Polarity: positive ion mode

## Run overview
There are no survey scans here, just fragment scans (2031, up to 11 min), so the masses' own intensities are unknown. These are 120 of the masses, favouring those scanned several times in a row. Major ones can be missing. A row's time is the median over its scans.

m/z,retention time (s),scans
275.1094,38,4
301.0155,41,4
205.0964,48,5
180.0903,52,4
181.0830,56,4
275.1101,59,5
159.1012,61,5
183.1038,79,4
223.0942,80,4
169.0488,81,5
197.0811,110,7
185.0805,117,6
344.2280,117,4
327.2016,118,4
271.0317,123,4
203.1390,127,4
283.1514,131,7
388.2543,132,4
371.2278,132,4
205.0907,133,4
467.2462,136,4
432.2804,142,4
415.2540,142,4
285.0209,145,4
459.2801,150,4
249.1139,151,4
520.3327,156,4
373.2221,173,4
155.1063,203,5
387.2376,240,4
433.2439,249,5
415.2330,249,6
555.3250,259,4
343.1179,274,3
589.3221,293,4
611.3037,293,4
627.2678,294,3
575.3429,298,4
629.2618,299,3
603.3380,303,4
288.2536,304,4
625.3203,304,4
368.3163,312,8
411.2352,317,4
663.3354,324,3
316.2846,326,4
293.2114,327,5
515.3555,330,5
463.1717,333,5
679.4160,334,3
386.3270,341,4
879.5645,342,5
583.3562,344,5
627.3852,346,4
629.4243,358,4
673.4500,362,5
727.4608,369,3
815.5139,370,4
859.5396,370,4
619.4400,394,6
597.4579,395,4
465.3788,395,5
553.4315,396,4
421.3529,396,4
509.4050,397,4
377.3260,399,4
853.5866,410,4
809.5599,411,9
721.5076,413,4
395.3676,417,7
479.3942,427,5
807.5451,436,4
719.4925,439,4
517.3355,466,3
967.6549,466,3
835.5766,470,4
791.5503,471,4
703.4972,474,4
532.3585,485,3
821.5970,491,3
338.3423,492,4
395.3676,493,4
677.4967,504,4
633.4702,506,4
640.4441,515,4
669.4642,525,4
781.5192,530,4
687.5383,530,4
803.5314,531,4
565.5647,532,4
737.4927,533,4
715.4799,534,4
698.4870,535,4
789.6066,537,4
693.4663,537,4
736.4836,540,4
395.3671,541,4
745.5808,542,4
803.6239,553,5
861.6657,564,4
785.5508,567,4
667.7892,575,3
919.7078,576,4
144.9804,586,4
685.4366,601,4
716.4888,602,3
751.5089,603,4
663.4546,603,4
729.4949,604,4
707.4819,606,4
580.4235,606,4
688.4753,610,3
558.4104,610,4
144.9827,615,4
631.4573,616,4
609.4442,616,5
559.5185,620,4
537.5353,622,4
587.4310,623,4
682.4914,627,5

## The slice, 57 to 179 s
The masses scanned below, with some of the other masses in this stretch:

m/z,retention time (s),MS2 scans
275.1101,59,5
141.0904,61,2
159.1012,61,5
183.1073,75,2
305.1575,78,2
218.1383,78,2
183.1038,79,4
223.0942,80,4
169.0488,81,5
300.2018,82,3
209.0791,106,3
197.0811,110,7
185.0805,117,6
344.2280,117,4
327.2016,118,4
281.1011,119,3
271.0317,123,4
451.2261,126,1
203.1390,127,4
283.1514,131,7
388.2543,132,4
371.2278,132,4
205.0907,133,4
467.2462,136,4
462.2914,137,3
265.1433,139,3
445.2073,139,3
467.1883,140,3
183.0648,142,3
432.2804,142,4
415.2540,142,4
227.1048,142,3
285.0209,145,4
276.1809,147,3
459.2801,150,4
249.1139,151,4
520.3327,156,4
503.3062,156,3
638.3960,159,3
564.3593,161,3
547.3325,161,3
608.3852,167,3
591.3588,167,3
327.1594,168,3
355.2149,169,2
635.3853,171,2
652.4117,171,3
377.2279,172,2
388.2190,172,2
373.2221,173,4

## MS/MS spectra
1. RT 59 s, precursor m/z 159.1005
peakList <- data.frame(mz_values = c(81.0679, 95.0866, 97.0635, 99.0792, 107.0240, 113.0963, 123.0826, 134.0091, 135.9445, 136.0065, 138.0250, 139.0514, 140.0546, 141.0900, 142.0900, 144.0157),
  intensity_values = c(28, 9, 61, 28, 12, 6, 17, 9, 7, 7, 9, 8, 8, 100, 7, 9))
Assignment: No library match. No confident formula. Mass differences fit H2O to 141.0900, C2H4O2 to 99.0792. Low-mass fragments fit 113.0963 C7H13O+.

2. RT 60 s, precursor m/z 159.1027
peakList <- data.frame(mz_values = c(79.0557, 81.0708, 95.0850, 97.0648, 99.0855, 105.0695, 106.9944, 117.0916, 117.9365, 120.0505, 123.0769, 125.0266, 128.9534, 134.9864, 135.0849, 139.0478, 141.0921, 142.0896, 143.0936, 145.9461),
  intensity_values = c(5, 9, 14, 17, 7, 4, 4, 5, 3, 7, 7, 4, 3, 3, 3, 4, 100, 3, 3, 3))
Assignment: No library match. No confident formula. Mass differences fit H2O to 141.0921. Low-mass fragments fit 97.0648 C6H9O+, 95.0850 C7H11+.

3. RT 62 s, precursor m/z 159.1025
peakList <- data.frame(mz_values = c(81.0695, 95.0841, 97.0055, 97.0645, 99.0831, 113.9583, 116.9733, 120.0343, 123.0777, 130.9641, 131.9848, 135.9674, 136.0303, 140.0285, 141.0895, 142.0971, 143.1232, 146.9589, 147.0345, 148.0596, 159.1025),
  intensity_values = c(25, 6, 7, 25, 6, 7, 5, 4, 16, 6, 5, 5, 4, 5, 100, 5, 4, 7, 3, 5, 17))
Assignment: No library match. No confident formula. Low-mass fragments fit 97.0645 C6H9O+, 81.0695 C6H9+.

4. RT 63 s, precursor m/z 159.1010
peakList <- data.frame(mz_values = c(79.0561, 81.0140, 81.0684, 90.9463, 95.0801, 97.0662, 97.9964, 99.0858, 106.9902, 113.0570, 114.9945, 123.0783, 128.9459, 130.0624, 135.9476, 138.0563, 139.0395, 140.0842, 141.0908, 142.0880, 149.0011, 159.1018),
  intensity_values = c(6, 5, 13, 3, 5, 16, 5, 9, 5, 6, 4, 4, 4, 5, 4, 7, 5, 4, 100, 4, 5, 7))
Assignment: Ion C8H15O3+, likely [M+H]+ of C8H14O3; structure open. This scan alone may not settle the call.
Peak formulas, by exact mass: m/z 141.0908 C8H13O2+ (loss of H2O); m/z 159.1018 precursor

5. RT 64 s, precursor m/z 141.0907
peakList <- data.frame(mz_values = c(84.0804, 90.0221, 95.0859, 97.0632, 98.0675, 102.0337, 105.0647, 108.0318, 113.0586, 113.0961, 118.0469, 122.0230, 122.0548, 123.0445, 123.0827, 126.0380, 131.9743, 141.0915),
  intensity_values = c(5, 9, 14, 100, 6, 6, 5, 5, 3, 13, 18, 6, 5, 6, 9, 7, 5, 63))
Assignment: Elutes with scan 4, and the two masses fit one molecule, C8H14O3, as [M+H]+ there and [M+H-H2O]+ here. The ion is then C8H13O2+.

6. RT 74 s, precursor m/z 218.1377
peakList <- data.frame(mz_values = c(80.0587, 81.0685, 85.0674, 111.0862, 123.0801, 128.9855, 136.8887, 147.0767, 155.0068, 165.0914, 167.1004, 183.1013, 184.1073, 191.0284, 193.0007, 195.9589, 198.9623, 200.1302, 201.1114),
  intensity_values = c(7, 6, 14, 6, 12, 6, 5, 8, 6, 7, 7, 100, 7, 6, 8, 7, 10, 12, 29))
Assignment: Best ion formula, uncertain: C10H20NO4+.
Peak formulas, by exact mass: m/z 123.0801 C8H11O+; m/z 165.0914 C10H13O2+ (loss of 2 H2O + NH3); m/z 183.1013 C10H15O3+ (loss of H2O + NH3); m/z 201.1114 C10H17O4+ (loss of NH3)

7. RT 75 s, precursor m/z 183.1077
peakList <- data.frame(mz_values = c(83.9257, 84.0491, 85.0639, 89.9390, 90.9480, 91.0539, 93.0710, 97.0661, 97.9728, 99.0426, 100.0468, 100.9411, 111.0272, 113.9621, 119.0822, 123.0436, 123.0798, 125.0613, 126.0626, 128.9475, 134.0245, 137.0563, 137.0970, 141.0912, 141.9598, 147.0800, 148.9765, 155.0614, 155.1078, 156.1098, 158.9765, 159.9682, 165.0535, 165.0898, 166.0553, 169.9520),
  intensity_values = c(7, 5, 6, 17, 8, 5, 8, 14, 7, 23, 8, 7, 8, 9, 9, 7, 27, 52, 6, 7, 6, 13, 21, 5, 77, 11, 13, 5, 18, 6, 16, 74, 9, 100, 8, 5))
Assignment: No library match. No confident formula.

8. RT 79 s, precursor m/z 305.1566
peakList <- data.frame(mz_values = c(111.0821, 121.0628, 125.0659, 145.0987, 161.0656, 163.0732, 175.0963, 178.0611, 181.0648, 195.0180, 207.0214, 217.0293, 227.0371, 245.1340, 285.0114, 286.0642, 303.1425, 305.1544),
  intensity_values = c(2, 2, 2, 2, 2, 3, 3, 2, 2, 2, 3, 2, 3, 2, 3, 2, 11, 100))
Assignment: Best ion formula, uncertain: C12H26NaO7+. Another ion of the same compound would help confirm this.

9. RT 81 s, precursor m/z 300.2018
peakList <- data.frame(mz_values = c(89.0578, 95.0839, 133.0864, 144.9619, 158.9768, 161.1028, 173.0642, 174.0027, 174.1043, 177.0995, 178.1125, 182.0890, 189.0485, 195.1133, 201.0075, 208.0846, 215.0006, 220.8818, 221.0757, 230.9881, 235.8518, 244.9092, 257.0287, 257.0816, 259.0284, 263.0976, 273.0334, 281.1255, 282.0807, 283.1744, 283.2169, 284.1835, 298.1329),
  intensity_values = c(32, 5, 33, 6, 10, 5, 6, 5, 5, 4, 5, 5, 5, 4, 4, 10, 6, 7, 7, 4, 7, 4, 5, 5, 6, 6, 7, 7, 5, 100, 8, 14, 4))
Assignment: Tentatively Hexaethylene glycol, OCCOCCOCCOCCOCCOCCO (C12H26O7, [M+NH4]+). This scan alone may not settle the call.
Chance of each structure for C12H26O7 [M+NH4]+: Hexaethylene glycol, OCCOCCOCCOCCOCCOCCO: 0.52; none of these: 0.48
Peak formulas, by exact mass: m/z 133.0864 C6H13O3+; m/z 283.1744 C12H27O7+ (loss of NH3)

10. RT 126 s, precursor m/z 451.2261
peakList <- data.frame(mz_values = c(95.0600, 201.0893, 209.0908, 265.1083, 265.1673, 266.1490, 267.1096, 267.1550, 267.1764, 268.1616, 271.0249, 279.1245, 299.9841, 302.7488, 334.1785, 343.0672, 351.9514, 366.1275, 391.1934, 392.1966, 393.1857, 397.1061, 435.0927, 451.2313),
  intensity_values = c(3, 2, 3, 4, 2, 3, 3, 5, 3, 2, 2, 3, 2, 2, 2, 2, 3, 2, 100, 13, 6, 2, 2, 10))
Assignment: Best ion formula, uncertain: C26H32ClN4O+.
Peak formulas, by exact mass: m/z 391.1934 C25H28ClN2+ (loss of CH4N2O)

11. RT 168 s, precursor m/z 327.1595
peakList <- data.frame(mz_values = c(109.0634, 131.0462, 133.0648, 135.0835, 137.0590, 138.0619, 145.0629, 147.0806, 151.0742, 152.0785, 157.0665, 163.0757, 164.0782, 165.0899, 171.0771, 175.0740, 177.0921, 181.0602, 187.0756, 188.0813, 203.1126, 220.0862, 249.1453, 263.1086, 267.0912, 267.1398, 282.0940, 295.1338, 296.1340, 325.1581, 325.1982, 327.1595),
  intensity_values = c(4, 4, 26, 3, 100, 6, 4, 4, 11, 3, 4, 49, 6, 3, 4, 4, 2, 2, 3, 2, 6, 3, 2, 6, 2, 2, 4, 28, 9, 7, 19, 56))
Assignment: Ion formula C20H23O4+; adduct and structure open. This scan alone may not settle the call.
Chance of each structure for C20H26O6 [M+H-2H2O]+: Secoisolariciresinol, COc1cc(CC(CO)C(CO)Cc2ccc(O)c(OC)c2)ccc1O: 0.24; none of these: 0.76
Peak formulas, by exact mass: m/z 133.0648 C9H9O+; m/z 137.0590 C8H9O2+; m/z 151.0742 C9H11O2+; m/z 163.0757 C10H11O2+; m/z 175.0740 C11H11O2+; m/z 327.1595 precursor

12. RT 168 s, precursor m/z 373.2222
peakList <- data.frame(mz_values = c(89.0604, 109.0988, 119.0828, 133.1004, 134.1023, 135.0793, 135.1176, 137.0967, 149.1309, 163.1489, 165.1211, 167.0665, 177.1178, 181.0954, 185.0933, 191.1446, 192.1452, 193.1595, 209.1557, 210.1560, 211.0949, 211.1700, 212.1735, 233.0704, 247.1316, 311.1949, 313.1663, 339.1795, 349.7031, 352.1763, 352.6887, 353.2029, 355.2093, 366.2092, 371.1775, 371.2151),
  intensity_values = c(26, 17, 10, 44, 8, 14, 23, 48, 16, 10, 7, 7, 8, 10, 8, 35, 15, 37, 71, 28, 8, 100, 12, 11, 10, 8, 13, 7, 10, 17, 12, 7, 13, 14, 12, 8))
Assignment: Ion formula C19H33O7+; adduct and structure open. This scan alone may not settle the call.

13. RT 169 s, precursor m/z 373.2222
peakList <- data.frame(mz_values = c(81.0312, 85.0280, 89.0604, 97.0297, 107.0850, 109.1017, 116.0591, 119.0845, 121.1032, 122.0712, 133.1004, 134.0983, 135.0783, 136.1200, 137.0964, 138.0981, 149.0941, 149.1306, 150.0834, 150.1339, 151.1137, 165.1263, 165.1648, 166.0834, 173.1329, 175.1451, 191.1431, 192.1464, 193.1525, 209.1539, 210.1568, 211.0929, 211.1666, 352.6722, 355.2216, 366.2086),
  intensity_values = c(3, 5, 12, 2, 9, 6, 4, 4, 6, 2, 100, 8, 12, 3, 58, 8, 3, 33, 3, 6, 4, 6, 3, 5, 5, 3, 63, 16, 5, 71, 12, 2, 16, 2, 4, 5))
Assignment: Ion C19H33O7+, likely [M+H]+ of C19H32O7; structure open. This scan alone may not settle the call.
Peak formulas, by exact mass: m/z 85.0280 C4H5O2+; m/z 89.0604 C4H9O2+; m/z 107.0850 C8H11+; m/z 109.1017 C8H13+; m/z 133.1004 C10H13+; m/z 137.0964 C9H13O+; m/z 165.1263 C11H17O+; m/z 173.1329 C13H17+; m/z 191.1431 C13H19O+; m/z 209.1539 C13H21O2+

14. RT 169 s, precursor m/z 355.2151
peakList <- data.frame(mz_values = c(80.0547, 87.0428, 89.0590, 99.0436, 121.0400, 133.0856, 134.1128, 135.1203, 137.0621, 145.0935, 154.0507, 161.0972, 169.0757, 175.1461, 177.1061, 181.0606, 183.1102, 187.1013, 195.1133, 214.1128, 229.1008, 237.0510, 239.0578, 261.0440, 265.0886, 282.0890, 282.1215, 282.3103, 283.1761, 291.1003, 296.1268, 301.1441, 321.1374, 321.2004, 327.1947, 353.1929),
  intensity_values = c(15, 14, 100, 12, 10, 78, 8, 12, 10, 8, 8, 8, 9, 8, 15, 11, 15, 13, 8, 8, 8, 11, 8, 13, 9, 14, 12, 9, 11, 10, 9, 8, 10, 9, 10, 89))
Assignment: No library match. No confident formula. Low-mass fragments fit 133.0856 C6H13O3+, 99.0436 C5H7O2+, 89.0590 C4H9O2+. Often a marker: 133.0856 (polyethylene glycol unit), 89.0590 (polyethylene glycol unit); isomers are possible.

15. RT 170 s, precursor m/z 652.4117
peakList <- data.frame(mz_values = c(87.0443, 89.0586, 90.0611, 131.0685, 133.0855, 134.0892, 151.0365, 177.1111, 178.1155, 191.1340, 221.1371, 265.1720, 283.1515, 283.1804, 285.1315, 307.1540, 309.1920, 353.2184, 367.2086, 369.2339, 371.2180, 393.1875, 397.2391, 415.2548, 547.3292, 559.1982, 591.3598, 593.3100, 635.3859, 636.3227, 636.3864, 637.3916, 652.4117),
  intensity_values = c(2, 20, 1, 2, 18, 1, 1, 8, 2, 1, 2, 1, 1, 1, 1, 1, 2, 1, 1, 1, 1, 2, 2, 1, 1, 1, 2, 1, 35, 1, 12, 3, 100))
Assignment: Likely HO-PEG14-OH, OCCOCCOCCOCCOCCOCCOCCOCCOCCOCCOCCOCCOCCOCCO (C28H58O15, [M+NH4]+). This scan alone may not settle the call.
Chance of each structure for C28H58O15 [M+NH4]+: HO-PEG14-OH, OCCOCCOCCOCCOCCOCCOCCOCCOCCOCCOCCOCCOCCOCCO: 0.78; none of these: 0.22
Peak formulas, by exact mass: m/z 87.0443 C4H7O2+; m/z 89.0586 C4H9O2+ from *CCOCCO; m/z 133.0855 C6H13O3+ from *CCOCCOCCO; m/z 177.1111 C8H17O4+ from *CCOCCOCCOCCO; m/z 221.1371 C10H21O5+ from *CCOCCOCCOCCOCCO; m/z 635.3859 C28H59O15+ (loss of NH3); m/z 652.4117 precursor

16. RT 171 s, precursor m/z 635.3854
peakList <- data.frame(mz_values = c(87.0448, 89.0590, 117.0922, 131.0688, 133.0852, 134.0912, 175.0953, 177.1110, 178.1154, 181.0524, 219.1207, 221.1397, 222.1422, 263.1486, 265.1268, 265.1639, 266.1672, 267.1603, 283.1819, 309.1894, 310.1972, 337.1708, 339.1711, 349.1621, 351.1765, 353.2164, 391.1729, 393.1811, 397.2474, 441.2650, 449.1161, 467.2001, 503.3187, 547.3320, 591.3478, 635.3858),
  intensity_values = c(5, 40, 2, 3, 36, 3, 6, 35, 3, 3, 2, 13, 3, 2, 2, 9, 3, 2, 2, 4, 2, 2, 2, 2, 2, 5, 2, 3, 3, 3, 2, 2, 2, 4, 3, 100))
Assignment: Appears at about the same time as scan 15, and the two masses fit one molecule, C28H58O15, as [M+NH4]+ there and [M+H]+ here. Tentatively HO-PEG14-OH, OCCOCCOCCOCCOCCOCCOCCOCCOCCOCCOCCOCCOCCOCCO (C28H58O15, [M+H]+). Class: Organooxygen compounds.
Chance of each structure for C28H58O15 [M+H]+: HO-PEG14-OH, OCCOCCOCCOCCOCCOCCOCCOCCOCCOCCOCCOCCOCCOCCO: 0.66; none of these: 0.34
Peak formulas, by exact mass: m/z 89.0590 C4H9O2+; m/z 133.0852 C6H13O3+; m/z 175.0953 C8H15O4+; m/z 177.1110 C8H17O4+; m/z 263.1486 C12H23O6+; m/z 265.1268 C11H21O7+; m/z 265.1639 C12H25O6+; m/z 309.1894 C14H29O7+; m/z 349.1621 C19H25O6+; m/z 353.2164 C16H33O8+; m/z 503.3187 C26H47O9+; m/z 547.3320 C24H51O13+ (loss of C4H8O2); m/z 635.3858 precursor

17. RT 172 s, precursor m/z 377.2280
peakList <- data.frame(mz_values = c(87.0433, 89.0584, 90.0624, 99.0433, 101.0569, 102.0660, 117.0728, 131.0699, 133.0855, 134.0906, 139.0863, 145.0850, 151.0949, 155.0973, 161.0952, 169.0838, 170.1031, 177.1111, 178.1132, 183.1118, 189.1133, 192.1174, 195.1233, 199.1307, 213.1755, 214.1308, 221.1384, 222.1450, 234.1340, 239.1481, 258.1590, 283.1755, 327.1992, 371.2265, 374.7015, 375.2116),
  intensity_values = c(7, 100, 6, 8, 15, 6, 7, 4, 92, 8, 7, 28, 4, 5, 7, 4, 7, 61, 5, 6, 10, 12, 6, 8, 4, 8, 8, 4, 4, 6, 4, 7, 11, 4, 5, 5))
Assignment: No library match. No confident formula. Low-mass fragments fit 170.1031 C6H12N5O+, 139.0863 C7H11N2O+, 133.0855 C6H13O3+, 102.0660 C3H8N3O+, 87.0433 C4H7O2+. Often a marker: 133.0855 (polyethylene glycol unit); isomers are possible.

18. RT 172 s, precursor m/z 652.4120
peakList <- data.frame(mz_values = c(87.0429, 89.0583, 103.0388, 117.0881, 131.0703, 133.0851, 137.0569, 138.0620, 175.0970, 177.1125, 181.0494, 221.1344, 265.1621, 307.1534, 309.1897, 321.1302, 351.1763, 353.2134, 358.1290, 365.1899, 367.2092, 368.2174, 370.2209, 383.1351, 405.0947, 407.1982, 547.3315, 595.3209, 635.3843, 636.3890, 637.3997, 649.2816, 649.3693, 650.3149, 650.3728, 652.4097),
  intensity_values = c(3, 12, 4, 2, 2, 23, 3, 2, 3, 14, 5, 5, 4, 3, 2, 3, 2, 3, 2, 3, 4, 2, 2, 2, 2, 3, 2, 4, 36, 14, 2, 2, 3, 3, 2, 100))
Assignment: Likely HO-PEG14-OH, OCCOCCOCCOCCOCCOCCOCCOCCOCCOCCOCCOCCOCCOCCO (C28H58O15, [M+NH4]+). Class: Organooxygen compounds.
Chance of each structure for C28H58O15 [M+NH4]+: HO-PEG14-OH, OCCOCCOCCOCCOCCOCCOCCOCCOCCOCCOCCOCCOCCOCCO: 0.73; none of these: 0.27
Peak formulas, by exact mass: m/z 87.0429 C4H7O2+; m/z 103.0388 C4H7O3+; m/z 131.0703 C6H11O3+; m/z 133.0851 C6H13O3+ from *CCOCCOCCO; m/z 177.1125 C8H17O4+ from *CCOCCOCCOCCO; m/z 181.0494 C9H9O4+; m/z 307.1534 C17H23O5+; m/z 309.1897 C14H29O7+ from *CCOCCOCCOCCOCCOCCOCCO; m/z 547.3315 C24H51O13+ from *OCCOCCOCCOCCOCCOCCOCCOCCOCCOCCOCCOCCO; m/z 635.3843 C28H59O15+ (loss of NH3); m/z 652.4097 precursor

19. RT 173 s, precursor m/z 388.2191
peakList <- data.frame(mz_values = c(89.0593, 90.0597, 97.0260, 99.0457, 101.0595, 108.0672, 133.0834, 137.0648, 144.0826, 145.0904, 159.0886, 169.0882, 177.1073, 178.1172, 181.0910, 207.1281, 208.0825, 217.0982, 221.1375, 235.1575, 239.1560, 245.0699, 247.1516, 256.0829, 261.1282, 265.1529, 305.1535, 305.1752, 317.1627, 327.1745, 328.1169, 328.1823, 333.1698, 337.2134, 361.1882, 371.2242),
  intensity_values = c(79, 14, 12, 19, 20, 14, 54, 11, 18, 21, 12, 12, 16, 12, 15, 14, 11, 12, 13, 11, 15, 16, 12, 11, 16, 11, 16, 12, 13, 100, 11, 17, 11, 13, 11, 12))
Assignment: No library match. No confident formula. Low-mass fragments fit 101.0595 C5H9O2+, 89.0593 C4H9O2+. Often a marker: 89.0593 (polyethylene glycol unit); isomers are possible.

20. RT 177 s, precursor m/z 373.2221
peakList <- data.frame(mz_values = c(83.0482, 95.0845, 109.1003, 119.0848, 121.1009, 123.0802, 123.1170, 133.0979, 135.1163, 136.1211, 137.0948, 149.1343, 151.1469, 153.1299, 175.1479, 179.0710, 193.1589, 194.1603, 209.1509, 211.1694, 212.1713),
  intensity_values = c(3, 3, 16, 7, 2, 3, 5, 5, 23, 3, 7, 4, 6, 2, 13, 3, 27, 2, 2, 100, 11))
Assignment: Tentatively CC1=C(CCC(C)OC2OC(CO)C(O)C(O)C2O)C(C)(C)CC(=O)C1 or a related isomer (C19H32O7, [M+H]+). Class: Fatty Acyls.
Peak formulas, by exact mass: m/z 109.1003 C8H13+; m/z 119.0848 C9H11+; m/z 123.1170 C9H15+; m/z 135.1163 C10H15+; m/z 137.0948 C9H13O+; m/z 151.1469 C11H19+; m/z 175.1479 C13H19+; m/z 193.1589 C13H21O+; m/z 211.1694 C13H23O2+

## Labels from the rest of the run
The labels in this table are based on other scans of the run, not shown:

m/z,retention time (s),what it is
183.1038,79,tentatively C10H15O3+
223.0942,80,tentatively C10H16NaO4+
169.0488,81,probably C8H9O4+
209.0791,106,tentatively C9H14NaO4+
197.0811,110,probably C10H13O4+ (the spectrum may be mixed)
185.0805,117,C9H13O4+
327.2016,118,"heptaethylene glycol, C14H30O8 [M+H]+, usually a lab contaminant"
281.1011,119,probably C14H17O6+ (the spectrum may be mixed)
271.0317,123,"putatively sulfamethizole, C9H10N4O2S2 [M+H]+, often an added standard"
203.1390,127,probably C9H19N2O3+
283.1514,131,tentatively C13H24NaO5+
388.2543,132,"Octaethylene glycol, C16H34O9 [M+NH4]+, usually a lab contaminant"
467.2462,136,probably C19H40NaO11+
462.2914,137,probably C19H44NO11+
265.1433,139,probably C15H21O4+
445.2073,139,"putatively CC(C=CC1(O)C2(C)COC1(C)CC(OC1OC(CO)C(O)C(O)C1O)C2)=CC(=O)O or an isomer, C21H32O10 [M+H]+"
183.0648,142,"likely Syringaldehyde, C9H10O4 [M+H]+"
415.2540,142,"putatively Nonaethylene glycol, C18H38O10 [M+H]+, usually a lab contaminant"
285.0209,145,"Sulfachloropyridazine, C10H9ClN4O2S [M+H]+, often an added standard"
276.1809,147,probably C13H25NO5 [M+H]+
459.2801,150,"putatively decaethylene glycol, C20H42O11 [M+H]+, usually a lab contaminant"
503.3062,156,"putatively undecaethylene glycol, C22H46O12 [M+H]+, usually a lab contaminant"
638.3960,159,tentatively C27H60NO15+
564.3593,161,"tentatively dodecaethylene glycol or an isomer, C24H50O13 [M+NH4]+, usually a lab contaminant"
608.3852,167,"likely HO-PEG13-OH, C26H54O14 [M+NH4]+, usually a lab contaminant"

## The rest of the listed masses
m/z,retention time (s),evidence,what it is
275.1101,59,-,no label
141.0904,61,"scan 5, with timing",probably [M+H-H2O]+ of the molecule that gives 159.1012 (C8H14O3)
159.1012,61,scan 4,probably C8H14O3 [M+H]+
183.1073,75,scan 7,no label
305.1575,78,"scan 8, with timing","probably [M+Na]+ of the molecule that gives 300.2018 (tentatively Hexaethylene glycol), usually a lab contaminant"
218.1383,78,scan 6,tentatively C10H20NO4+
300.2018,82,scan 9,"tentatively Hexaethylene glycol, C12H26O7 [M+NH4]+, usually a lab contaminant"
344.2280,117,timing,"probably [M+NH4]+ of the molecule that gives 327.2016 (heptaethylene glycol), usually a lab contaminant"
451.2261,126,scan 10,tentatively C26H32ClN4O+
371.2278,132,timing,"probably [M+H]+ of the molecule that gives 388.2543 (Octaethylene glycol), usually a lab contaminant"
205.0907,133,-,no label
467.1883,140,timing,probably [M+Na]+ of the molecule that gives 445.2073 (C21H32O10)
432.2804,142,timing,"probably [M+NH4]+ of the molecule that gives 415.2540 (putatively Nonaethylene glycol), usually a lab contaminant"
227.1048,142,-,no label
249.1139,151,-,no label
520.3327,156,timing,"probably [M+NH4]+ of the molecule that gives 503.3062 (putatively undecaethylene glycol), usually a lab contaminant"
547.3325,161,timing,"probably [M+H]+ of the molecule that gives 564.3593 (tentatively dodecaethylene glycol or an isomer), usually a lab contaminant"
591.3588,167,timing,"probably [M+H]+ of the molecule that gives 608.3852 (likely HO-PEG13-OH), usually a lab contaminant"
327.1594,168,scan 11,probably C20H23O4+
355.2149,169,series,"likely a PEG-type polymer or detergent, one of a series 44.026 Da apart in neutral mass"
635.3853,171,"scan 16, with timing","probably [M+H]+ of the molecule that gives 652.4117 (likely HO-PEG14-OH), usually a lab contaminant"
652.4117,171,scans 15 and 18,"likely HO-PEG14-OH, C28H58O15 [M+NH4]+, usually a lab contaminant"
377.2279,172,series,"likely a PEG-type polymer or detergent, one of a series 44.026 Da apart in neutral mass"
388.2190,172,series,"likely a PEG-type polymer or detergent, one of a series 44.026 Da apart in neutral mass"
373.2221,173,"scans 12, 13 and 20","tentatively CC1=C(CCC(C)OC2OC(CO)C(O)C(O)C2O)C(C)(C)CC(=O)C1 or an isomer, C19H32O7 [M+H]+"

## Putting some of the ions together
- At 61 s, 2 masses probably come from one molecule, C8H14O3: 159.1012 [M+H]+ and 141.0904 [M+H-H2O]+.
- At 82 s, 2 masses probably come from one molecule, tentatively Hexaethylene glycol (C12H26O7), usually a lab contaminant: 300.2018 [M+NH4]+ and 305.1575 [M+Na]+.
- At 118 s, 2 masses probably come from one molecule, heptaethylene glycol (C14H30O8), usually a lab contaminant: 327.2016 [M+H]+ and 344.2280 [M+NH4]+.
- At 132 s, 2 masses probably come from one molecule, Octaethylene glycol (C16H34O9), usually a lab contaminant: 388.2543 [M+NH4]+ and 371.2278 [M+H]+.
- At 139 s, 2 masses probably come from one molecule, putatively CC(C=CC1(O)C2(C)COC1(C)CC(OC1OC(CO)C(O)C(O)C1O)C2)=CC(=O)O or an isomer (C21H32O10): 445.2073 [M+H]+ and 467.1883 [M+Na]+.
- At 142 s, 2 masses probably come from one molecule, putatively Nonaethylene glycol (C18H38O10), usually a lab contaminant: 415.2540 [M+H]+ and 432.2804 [M+NH4]+.
- At 156 s, 2 masses probably come from one molecule, putatively undecaethylene glycol (C22H46O12), usually a lab contaminant: 503.3062 [M+H]+ and 520.3327 [M+NH4]+.
- At 161 s, 2 masses probably come from one molecule, tentatively dodecaethylene glycol or an isomer (C24H50O13), usually a lab contaminant: 564.3593 [M+NH4]+ and 547.3325 [M+H]+.
- At 167 s, 2 masses probably come from one molecule, likely HO-PEG13-OH (C26H54O14), usually a lab contaminant: 608.3852 [M+NH4]+ and 591.3588 [M+H]+.
- At 171 s, 2 masses probably come from one molecule, likely HO-PEG14-OH (C28H58O15), usually a lab contaminant: 652.4117 [M+NH4]+ and 635.3853 [M+H]+.